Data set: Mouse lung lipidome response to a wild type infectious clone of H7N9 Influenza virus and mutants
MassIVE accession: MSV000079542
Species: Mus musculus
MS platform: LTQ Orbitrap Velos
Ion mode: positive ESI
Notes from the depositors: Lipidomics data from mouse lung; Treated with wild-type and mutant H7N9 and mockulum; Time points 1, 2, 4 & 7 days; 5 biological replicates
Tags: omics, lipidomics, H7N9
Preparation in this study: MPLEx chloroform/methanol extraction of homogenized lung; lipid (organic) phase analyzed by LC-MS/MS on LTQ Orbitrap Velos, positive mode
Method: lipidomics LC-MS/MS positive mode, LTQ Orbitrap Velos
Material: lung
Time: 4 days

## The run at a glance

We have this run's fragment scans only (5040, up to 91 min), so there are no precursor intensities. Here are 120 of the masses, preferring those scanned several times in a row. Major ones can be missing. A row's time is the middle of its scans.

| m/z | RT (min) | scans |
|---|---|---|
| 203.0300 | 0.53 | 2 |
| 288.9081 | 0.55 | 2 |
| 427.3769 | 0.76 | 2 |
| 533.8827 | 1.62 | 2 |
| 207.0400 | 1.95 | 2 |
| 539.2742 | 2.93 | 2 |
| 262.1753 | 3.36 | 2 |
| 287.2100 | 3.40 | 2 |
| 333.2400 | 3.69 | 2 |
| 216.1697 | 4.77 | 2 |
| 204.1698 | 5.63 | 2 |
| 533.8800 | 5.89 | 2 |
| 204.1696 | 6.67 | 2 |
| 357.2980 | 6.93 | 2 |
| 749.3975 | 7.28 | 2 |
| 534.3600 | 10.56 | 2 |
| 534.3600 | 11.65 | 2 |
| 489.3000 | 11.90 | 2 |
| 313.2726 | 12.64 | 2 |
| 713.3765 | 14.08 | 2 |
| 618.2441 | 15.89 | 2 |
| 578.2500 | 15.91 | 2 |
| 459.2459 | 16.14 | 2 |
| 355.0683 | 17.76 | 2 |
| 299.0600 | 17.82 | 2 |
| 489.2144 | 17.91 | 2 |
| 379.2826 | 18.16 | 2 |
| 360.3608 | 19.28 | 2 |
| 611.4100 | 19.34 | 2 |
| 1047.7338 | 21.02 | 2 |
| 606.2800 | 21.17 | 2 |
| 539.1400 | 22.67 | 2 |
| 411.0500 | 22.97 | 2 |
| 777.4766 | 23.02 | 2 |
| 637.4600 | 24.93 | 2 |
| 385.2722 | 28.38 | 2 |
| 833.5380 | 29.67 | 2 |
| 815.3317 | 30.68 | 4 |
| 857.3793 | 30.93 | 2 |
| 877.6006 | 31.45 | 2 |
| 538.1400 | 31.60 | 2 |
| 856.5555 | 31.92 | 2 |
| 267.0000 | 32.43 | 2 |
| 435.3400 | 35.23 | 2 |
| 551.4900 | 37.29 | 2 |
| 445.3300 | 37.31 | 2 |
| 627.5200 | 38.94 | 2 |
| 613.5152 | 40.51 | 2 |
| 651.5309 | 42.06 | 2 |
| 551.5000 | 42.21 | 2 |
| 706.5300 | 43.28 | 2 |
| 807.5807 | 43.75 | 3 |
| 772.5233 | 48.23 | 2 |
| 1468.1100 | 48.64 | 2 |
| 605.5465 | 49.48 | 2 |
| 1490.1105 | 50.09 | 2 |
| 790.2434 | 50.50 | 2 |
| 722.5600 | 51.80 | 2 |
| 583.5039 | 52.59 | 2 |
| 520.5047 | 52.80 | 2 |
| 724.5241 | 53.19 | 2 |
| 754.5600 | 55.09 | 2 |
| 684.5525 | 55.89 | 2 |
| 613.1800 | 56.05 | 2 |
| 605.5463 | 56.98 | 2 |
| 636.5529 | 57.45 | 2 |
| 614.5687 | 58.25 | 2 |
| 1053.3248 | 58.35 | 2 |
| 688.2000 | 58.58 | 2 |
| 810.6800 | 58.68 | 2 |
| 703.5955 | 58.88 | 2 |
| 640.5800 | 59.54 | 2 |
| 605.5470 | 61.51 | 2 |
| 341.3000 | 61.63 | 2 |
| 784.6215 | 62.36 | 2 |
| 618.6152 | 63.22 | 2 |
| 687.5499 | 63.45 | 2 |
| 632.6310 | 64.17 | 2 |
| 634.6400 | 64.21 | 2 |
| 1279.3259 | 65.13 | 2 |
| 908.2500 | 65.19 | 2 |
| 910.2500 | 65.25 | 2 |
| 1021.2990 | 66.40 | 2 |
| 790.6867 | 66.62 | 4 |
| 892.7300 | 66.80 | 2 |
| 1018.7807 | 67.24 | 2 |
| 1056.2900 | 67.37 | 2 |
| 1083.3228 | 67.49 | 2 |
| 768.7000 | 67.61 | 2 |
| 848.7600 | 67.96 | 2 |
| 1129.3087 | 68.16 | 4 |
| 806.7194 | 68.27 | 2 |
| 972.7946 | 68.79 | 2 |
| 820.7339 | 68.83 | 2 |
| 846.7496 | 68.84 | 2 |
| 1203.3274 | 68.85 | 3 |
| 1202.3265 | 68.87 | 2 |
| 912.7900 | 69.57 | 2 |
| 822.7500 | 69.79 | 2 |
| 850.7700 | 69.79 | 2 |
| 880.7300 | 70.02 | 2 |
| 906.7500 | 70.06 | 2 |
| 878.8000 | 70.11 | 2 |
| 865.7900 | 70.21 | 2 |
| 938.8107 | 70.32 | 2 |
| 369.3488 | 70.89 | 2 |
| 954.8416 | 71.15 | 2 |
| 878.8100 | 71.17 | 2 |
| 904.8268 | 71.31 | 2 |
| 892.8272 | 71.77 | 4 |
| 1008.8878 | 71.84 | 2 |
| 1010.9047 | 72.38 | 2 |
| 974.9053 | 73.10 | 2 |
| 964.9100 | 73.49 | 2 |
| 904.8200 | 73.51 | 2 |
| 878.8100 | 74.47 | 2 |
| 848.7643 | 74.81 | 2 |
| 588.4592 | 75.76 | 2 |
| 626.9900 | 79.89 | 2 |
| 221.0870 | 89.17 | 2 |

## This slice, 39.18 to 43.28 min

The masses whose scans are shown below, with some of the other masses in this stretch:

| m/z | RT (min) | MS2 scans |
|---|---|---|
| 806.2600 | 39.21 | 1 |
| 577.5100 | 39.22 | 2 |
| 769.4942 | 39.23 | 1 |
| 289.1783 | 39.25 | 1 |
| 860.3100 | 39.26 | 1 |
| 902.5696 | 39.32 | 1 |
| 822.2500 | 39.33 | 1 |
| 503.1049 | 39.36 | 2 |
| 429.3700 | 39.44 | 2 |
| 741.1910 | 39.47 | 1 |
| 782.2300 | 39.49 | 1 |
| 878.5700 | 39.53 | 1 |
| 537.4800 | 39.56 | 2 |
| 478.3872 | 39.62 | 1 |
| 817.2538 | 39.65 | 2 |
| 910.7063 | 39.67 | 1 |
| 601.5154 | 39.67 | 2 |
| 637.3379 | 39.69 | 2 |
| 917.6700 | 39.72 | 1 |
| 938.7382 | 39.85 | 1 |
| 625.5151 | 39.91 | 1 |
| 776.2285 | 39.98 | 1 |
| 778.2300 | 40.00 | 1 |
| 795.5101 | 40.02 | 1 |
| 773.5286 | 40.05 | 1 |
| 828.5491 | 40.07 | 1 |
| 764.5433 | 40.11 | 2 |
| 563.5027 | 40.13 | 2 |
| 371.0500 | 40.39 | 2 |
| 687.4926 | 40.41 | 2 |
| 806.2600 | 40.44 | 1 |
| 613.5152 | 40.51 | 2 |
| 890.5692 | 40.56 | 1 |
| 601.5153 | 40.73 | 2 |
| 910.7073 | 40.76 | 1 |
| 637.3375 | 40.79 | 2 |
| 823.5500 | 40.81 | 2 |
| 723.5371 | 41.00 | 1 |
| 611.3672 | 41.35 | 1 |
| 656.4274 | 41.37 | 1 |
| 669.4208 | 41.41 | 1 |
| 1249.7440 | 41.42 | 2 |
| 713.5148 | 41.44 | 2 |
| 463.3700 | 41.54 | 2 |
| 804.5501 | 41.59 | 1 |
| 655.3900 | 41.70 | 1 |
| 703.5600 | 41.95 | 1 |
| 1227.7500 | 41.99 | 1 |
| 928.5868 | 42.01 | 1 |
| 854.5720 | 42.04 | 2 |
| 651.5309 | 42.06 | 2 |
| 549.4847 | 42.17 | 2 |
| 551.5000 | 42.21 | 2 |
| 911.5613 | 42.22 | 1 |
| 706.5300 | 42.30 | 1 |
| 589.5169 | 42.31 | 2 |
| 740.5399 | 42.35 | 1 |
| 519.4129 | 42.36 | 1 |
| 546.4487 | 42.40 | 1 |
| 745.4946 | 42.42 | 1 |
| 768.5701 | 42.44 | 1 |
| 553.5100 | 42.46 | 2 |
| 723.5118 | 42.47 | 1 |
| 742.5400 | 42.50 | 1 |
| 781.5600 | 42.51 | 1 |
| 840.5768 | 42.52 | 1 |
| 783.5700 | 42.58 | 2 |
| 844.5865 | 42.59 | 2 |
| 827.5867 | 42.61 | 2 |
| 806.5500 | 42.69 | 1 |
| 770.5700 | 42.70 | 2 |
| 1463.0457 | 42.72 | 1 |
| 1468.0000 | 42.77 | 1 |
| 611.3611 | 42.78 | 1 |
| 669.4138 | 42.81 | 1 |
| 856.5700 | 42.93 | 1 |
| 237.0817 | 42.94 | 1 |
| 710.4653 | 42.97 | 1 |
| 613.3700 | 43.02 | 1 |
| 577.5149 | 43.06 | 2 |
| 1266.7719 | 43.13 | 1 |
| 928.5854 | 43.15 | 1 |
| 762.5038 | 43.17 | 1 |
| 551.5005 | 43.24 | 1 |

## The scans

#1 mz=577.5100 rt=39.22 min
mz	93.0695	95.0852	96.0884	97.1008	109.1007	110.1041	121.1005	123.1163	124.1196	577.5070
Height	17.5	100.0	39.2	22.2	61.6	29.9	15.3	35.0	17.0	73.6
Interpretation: Fragments with one fitting formula: 123.1163 C9H15+, 109.1007 C8H13+, 97.1008 C7H13+, 95.0852 C7H11+, 93.0695 C7H9+.

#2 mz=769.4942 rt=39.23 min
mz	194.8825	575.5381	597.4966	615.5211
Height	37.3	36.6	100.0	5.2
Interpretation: Best ion formula, uncertain: C40H75NaO10P+.

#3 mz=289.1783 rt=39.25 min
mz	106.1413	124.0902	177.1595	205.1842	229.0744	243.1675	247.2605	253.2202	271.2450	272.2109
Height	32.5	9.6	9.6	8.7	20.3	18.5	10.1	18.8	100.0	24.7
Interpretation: Best ion formula, uncertain: C18H25O3+. This scan alone may not settle the call. Some main peaks are unassigned, so the spectrum may be mixed.

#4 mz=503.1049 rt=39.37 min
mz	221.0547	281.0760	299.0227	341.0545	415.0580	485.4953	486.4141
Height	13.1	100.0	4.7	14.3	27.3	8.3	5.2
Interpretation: Likely siloxane background ion. This scan alone may not settle the call.

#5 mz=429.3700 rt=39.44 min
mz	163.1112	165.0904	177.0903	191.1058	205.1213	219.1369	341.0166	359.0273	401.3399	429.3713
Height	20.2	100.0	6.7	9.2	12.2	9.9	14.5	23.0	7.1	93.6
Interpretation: The ion is C29H49O2+. Likely class: Prenol lipids.

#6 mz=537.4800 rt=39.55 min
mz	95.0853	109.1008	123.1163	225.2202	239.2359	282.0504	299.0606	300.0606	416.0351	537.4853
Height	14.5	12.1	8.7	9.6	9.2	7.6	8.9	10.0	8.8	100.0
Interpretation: Fragments with one fitting formula: 123.1163 C9H15+, 109.1008 C8H13+, 95.0853 C7H11+.

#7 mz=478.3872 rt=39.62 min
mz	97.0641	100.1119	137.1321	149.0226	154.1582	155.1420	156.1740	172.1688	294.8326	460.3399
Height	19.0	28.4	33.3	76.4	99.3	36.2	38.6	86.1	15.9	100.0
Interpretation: Best ion formula, uncertain: C29H52NO4+. This scan alone may not settle the call.

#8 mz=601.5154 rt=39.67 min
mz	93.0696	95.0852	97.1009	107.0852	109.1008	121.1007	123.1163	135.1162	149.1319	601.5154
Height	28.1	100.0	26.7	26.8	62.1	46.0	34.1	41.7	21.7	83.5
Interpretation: C39H69O4+; most likely C39H70O5 as [M+H-H2O]+. No structure assigned.

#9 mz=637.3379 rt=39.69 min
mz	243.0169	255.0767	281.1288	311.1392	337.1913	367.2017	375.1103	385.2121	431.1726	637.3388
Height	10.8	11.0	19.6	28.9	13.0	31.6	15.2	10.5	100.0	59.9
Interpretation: Formula candidates: C34H55O7P2+ 0.36.

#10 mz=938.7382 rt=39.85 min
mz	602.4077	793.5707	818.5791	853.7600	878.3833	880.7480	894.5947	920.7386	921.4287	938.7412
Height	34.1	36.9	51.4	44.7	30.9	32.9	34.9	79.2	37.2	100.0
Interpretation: Best ion formula, uncertain: C58H100NO8+. This ion alone may not settle the call. Some main peaks are unassigned, so the spectrum may be mixed.

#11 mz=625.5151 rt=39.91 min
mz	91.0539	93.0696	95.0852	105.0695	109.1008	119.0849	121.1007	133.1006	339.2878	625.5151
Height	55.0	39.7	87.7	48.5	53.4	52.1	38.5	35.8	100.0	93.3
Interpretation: C41H69O4+; most likely C41H70O5 as [M+H-H2O]+. No structure assigned. Likely class: Glycerolipids.

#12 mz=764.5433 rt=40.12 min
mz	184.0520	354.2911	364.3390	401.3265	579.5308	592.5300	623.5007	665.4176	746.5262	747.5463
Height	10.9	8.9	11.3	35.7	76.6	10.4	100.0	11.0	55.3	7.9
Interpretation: Assigned product ions: 623.5007 C34H72O7P+, 592.5300 C37H70NO4+, 579.5308 C37H71O4+. phosphatidylserine; PS 34:0; C40H78NO10P; [M+H]+.

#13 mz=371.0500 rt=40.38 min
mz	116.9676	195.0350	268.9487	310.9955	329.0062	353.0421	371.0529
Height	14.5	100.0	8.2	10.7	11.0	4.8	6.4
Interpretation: Formula candidates: C15H16FN2O4S2+ 0.36.

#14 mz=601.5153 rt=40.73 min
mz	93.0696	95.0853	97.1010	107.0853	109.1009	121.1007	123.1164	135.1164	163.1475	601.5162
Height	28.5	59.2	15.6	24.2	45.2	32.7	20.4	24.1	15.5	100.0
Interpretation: Fragments: 121.1007 C9H13+, 109.1009 C8H13+, 95.0853 C7H11+. C39H69O4+; most likely C39H70O5 as [M+H-H2O]+. No structure assigned. Likely class: Glycerolipids.

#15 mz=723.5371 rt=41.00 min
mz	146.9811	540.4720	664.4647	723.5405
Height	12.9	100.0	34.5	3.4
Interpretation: Assigned product ions: 664.4647 C36H68NNaO6P+, 540.4720 C34H63NNaO2+, 146.9811 C2H5NaO4P+. Lipid SM 34:2;O2 (C39H77N2O6P, [M+Na]+); chains and positions are not fixed.

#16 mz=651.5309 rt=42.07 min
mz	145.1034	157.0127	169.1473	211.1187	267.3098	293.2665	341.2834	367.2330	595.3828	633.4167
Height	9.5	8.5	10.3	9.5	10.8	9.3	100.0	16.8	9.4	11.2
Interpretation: C43H71O4+; most likely C43H72O5 as [M+H-H2O]+. No structure assigned. Likely class: Glycerolipids. This scan alone may not settle the call.

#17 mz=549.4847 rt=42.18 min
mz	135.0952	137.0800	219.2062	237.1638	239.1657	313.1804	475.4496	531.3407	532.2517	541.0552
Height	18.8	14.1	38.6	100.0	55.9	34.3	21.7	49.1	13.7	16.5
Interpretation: Peaks explained: 475.4496 C32H59O2+, 237.1638 C18H21+, 137.0800 C5H13O4+. Best ion formula, uncertain: C35H65O4+.

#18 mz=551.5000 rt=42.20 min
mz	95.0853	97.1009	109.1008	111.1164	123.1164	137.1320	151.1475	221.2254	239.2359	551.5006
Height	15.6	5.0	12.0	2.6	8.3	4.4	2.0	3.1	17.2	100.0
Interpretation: Fragment formulas: 239.2359 C16H31O+, 137.1320 C10H17+, 123.1164 C9H15+, 109.1008 C8H13+, 97.1009 C7H13+, 95.0853 C7H11+. The ion is C35H67O4+. Likely class: Glycerolipids.

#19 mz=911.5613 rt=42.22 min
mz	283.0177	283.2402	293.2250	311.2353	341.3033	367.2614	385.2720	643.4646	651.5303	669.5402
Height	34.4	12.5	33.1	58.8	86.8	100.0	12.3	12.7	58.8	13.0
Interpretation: Fragment formulas: 367.2614 C25H35O2+, 341.3033 C21H41O3+, 311.2353 C22H31O+. C49H84O13P+; most likely C49H83O13P as [M+H]+. No structure assigned. Likely class: Glycerophospholipids.

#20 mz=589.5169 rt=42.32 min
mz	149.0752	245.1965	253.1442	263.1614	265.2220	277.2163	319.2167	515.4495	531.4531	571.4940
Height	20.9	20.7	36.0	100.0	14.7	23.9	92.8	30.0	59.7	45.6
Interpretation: The ion is C38H69O4+. This scan alone may not settle the call.

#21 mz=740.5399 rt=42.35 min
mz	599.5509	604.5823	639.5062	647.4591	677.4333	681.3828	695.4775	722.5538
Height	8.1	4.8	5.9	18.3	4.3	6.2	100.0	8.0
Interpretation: Best ion formula, uncertain: C38H79NO10P+. This ion alone may not settle the call.

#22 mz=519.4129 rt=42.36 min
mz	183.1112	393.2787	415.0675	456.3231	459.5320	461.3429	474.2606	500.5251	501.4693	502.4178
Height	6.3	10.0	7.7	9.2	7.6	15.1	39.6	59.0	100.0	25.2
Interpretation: Best ion formula, uncertain: C31H55N2O4+. This ion alone may not settle the call. Some main peaks are unassigned, so the spectrum may be mixed.

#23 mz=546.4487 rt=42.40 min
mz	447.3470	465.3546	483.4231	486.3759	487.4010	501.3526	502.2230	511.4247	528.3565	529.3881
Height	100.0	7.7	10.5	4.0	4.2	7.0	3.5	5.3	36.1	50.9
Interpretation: Best ion formula, uncertain: C34H60NO4+.

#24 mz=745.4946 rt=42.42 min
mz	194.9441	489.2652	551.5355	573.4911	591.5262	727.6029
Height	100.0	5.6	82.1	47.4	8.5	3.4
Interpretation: Best ion formula, uncertain: C38H75NaO10P+. Likely class: Glycerophospholipids. This scan alone may not settle the call.

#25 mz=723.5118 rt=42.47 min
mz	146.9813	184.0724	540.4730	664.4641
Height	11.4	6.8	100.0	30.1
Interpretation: Best ion formula, uncertain: C38H76O10P+. Likely class: Glycerophospholipids. This ion alone may not settle the call.

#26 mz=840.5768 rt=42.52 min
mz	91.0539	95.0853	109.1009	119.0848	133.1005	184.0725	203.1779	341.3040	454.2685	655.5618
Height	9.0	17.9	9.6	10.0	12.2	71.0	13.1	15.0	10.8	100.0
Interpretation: Fragments with one fitting formula: 133.1005 C10H13+, 119.0848 C9H11+, 109.1009 C8H13+, 95.0853 C7H11+, 91.0539 C7H7+.

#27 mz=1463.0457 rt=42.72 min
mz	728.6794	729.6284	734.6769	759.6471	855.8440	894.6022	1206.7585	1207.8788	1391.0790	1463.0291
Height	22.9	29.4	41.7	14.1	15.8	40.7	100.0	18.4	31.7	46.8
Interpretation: Best ion formula, uncertain: C76H154NO20P2+. This ion alone may not settle the call. Some main peaks are unassigned, so the spectrum may be mixed.

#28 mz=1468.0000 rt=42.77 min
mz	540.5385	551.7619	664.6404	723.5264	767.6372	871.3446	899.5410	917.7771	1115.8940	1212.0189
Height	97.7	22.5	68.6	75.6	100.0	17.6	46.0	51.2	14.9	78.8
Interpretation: Best ion formula, uncertain: C76H150NaO20P2+. This ion alone may not settle the call. Some main peaks are unassigned, so the spectrum may be mixed.

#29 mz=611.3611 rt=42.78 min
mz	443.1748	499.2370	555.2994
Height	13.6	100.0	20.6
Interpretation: Neutral losses: C4H8 to 555.2994. Fragment formulas: 555.2994 C36H44O3P+, 499.2370 C32H36O3P+, 443.1748 C28H28O3P+. Best ion formula, uncertain: C40H52O3P+. Likely class: Benzene and substituted derivatives.
Possible structures for C40H51O3P [M+H]+ (probability): CC(C)(C)c1ccc(OP(Oc2ccc(-c3ccccc3)cc2)Oc2ccc(C(C)(C)C)cc2C(C)(C)C)c(C(C)(C)C)c1 (in silico) 0.10; something else 0.90

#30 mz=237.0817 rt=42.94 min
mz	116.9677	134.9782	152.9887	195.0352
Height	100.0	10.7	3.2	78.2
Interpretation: Likely inorganic or metal-containing ion.

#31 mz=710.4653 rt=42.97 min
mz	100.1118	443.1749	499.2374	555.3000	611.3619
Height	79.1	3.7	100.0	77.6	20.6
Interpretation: Formula candidates: C35H68NO13+ 0.57. Assuming C35H68NO13+: assigned ions: 611.3619 C29H55O13+, 555.3000 C25H47O13+, 499.2374 C21H39O13+.

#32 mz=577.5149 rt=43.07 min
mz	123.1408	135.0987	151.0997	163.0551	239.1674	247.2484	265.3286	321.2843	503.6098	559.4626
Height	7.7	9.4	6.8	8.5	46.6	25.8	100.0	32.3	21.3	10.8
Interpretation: The ion is C37H69O4+. This scan alone may not settle the call. Some main peaks are unassigned, so the spectrum may be mixed.

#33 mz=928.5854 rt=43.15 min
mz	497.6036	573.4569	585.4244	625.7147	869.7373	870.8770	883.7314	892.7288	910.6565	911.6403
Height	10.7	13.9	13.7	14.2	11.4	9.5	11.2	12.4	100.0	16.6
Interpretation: Best ion formula, uncertain: C49H87NO13P+. Some main peaks are unassigned, so the spectrum may be mixed.

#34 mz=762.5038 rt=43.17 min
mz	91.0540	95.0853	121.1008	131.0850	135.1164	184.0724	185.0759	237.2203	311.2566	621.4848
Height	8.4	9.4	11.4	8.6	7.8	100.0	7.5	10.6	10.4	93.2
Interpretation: The ion is C43H73NO8P+. Likely class: Glycerophospholipids.

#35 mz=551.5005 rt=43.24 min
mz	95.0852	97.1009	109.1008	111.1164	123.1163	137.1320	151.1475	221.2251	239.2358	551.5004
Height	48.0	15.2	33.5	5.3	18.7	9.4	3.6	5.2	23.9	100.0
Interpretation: The ion is C35H67O4+.

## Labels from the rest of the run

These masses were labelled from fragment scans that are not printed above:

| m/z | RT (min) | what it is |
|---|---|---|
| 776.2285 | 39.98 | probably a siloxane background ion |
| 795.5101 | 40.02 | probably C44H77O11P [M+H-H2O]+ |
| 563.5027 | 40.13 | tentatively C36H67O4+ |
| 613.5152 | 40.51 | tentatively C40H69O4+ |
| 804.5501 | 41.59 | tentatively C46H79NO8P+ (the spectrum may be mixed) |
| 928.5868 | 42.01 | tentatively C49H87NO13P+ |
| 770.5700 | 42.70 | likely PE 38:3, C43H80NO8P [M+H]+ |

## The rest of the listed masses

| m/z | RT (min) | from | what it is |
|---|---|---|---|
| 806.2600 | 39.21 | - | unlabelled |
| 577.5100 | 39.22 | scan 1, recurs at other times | unlabelled (perhaps background, or a peak's tail) |
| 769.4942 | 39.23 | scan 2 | tentatively C40H75NaO10P+ |
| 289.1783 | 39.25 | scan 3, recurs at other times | tentatively C18H25O3+ (the spectrum may be mixed) (perhaps background, or a peak's tail) |
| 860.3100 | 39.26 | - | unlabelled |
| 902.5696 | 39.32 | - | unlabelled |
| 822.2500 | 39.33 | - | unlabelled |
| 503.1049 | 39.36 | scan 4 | probably a siloxane background ion |
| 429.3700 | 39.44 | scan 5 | C29H49O2+ |
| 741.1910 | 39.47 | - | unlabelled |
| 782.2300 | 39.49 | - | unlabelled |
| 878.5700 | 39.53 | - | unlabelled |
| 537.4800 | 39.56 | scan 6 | unlabelled |
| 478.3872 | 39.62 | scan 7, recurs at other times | tentatively C29H52NO4+ (perhaps background, or a peak's tail) |
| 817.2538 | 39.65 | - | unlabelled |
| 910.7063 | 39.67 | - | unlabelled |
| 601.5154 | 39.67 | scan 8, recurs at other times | probably C39H70O5 [M+H-H2O]+ (perhaps background, or a peak's tail) |
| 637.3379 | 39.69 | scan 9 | unlabelled |
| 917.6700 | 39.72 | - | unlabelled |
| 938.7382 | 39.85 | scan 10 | tentatively C58H100NO8+ (the spectrum may be mixed) |
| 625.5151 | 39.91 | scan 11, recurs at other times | probably C41H70O5 [M+H-H2O]+ (perhaps background, or a peak's tail) |
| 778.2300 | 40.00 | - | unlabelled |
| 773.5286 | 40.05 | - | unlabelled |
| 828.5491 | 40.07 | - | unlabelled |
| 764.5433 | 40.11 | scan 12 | PS 34:0, C40H78NO10P [M+H]+ |
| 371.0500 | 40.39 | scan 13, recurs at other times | unlabelled (perhaps background, or a peak's tail) |
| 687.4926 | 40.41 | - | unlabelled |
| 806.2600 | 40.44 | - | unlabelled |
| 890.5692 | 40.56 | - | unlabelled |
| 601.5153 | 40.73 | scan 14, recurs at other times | probably C39H70O5 [M+H-H2O]+ (perhaps background, or a peak's tail) |
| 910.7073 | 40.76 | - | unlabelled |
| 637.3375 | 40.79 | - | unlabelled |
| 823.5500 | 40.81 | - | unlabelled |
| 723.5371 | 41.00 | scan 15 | SM 34:2;O2, C39H77N2O6P [M+Na]+ |
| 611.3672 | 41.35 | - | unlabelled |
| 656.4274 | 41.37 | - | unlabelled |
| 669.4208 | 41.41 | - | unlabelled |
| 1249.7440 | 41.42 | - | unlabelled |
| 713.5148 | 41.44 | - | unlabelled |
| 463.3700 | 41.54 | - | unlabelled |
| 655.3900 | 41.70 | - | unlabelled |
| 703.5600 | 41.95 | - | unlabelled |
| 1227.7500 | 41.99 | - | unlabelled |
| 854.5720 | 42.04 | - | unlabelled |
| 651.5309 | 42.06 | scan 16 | probably C43H72O5 [M+H-H2O]+ |
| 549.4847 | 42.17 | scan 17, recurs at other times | tentatively C35H65O4+ (perhaps background, or a peak's tail) |
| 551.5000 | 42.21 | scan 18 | C35H67O4+ |
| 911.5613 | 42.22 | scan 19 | probably C49H83O13P [M+H]+ |
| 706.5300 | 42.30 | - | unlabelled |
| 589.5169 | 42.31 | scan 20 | probably C38H69O4+ |
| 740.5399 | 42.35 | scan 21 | tentatively C38H79NO10P+ |
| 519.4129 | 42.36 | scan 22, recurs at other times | tentatively C31H55N2O4+ (the spectrum may be mixed) (perhaps background, or a peak's tail) |
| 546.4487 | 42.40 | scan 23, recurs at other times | tentatively C34H60NO4+ (perhaps background, or a peak's tail) |
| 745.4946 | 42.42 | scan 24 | tentatively C38H75NaO10P+ |
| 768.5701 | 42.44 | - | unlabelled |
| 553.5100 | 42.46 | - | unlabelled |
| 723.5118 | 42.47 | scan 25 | tentatively C38H76O10P+ |
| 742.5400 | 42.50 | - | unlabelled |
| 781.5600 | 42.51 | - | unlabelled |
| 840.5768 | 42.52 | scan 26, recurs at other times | unlabelled (perhaps background, or a peak's tail) |
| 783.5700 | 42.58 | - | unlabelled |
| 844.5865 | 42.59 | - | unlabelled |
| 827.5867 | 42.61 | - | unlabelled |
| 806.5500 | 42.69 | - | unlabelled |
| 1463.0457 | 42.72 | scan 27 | tentatively C76H154NO20P2+ (the spectrum may be mixed) |
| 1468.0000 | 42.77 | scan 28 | tentatively C76H150NaO20P2+ (the spectrum may be mixed) |
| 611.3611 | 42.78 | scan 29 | tentatively C40H52O3P+ |
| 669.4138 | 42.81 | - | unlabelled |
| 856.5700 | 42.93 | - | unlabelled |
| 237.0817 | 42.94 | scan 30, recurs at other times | probably an inorganic or metal-containing ion (perhaps background, or a peak's tail) |
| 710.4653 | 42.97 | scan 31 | unlabelled |
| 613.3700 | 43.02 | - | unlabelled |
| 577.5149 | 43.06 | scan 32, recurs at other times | probably C37H69O4+ (the spectrum may be mixed) (perhaps background, or a peak's tail) |
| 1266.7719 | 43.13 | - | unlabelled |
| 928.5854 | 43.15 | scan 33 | tentatively C49H87NO13P+ (the spectrum may be mixed) |
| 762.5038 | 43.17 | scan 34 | C43H73NO8P+ |
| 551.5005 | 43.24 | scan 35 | C35H67O4+ |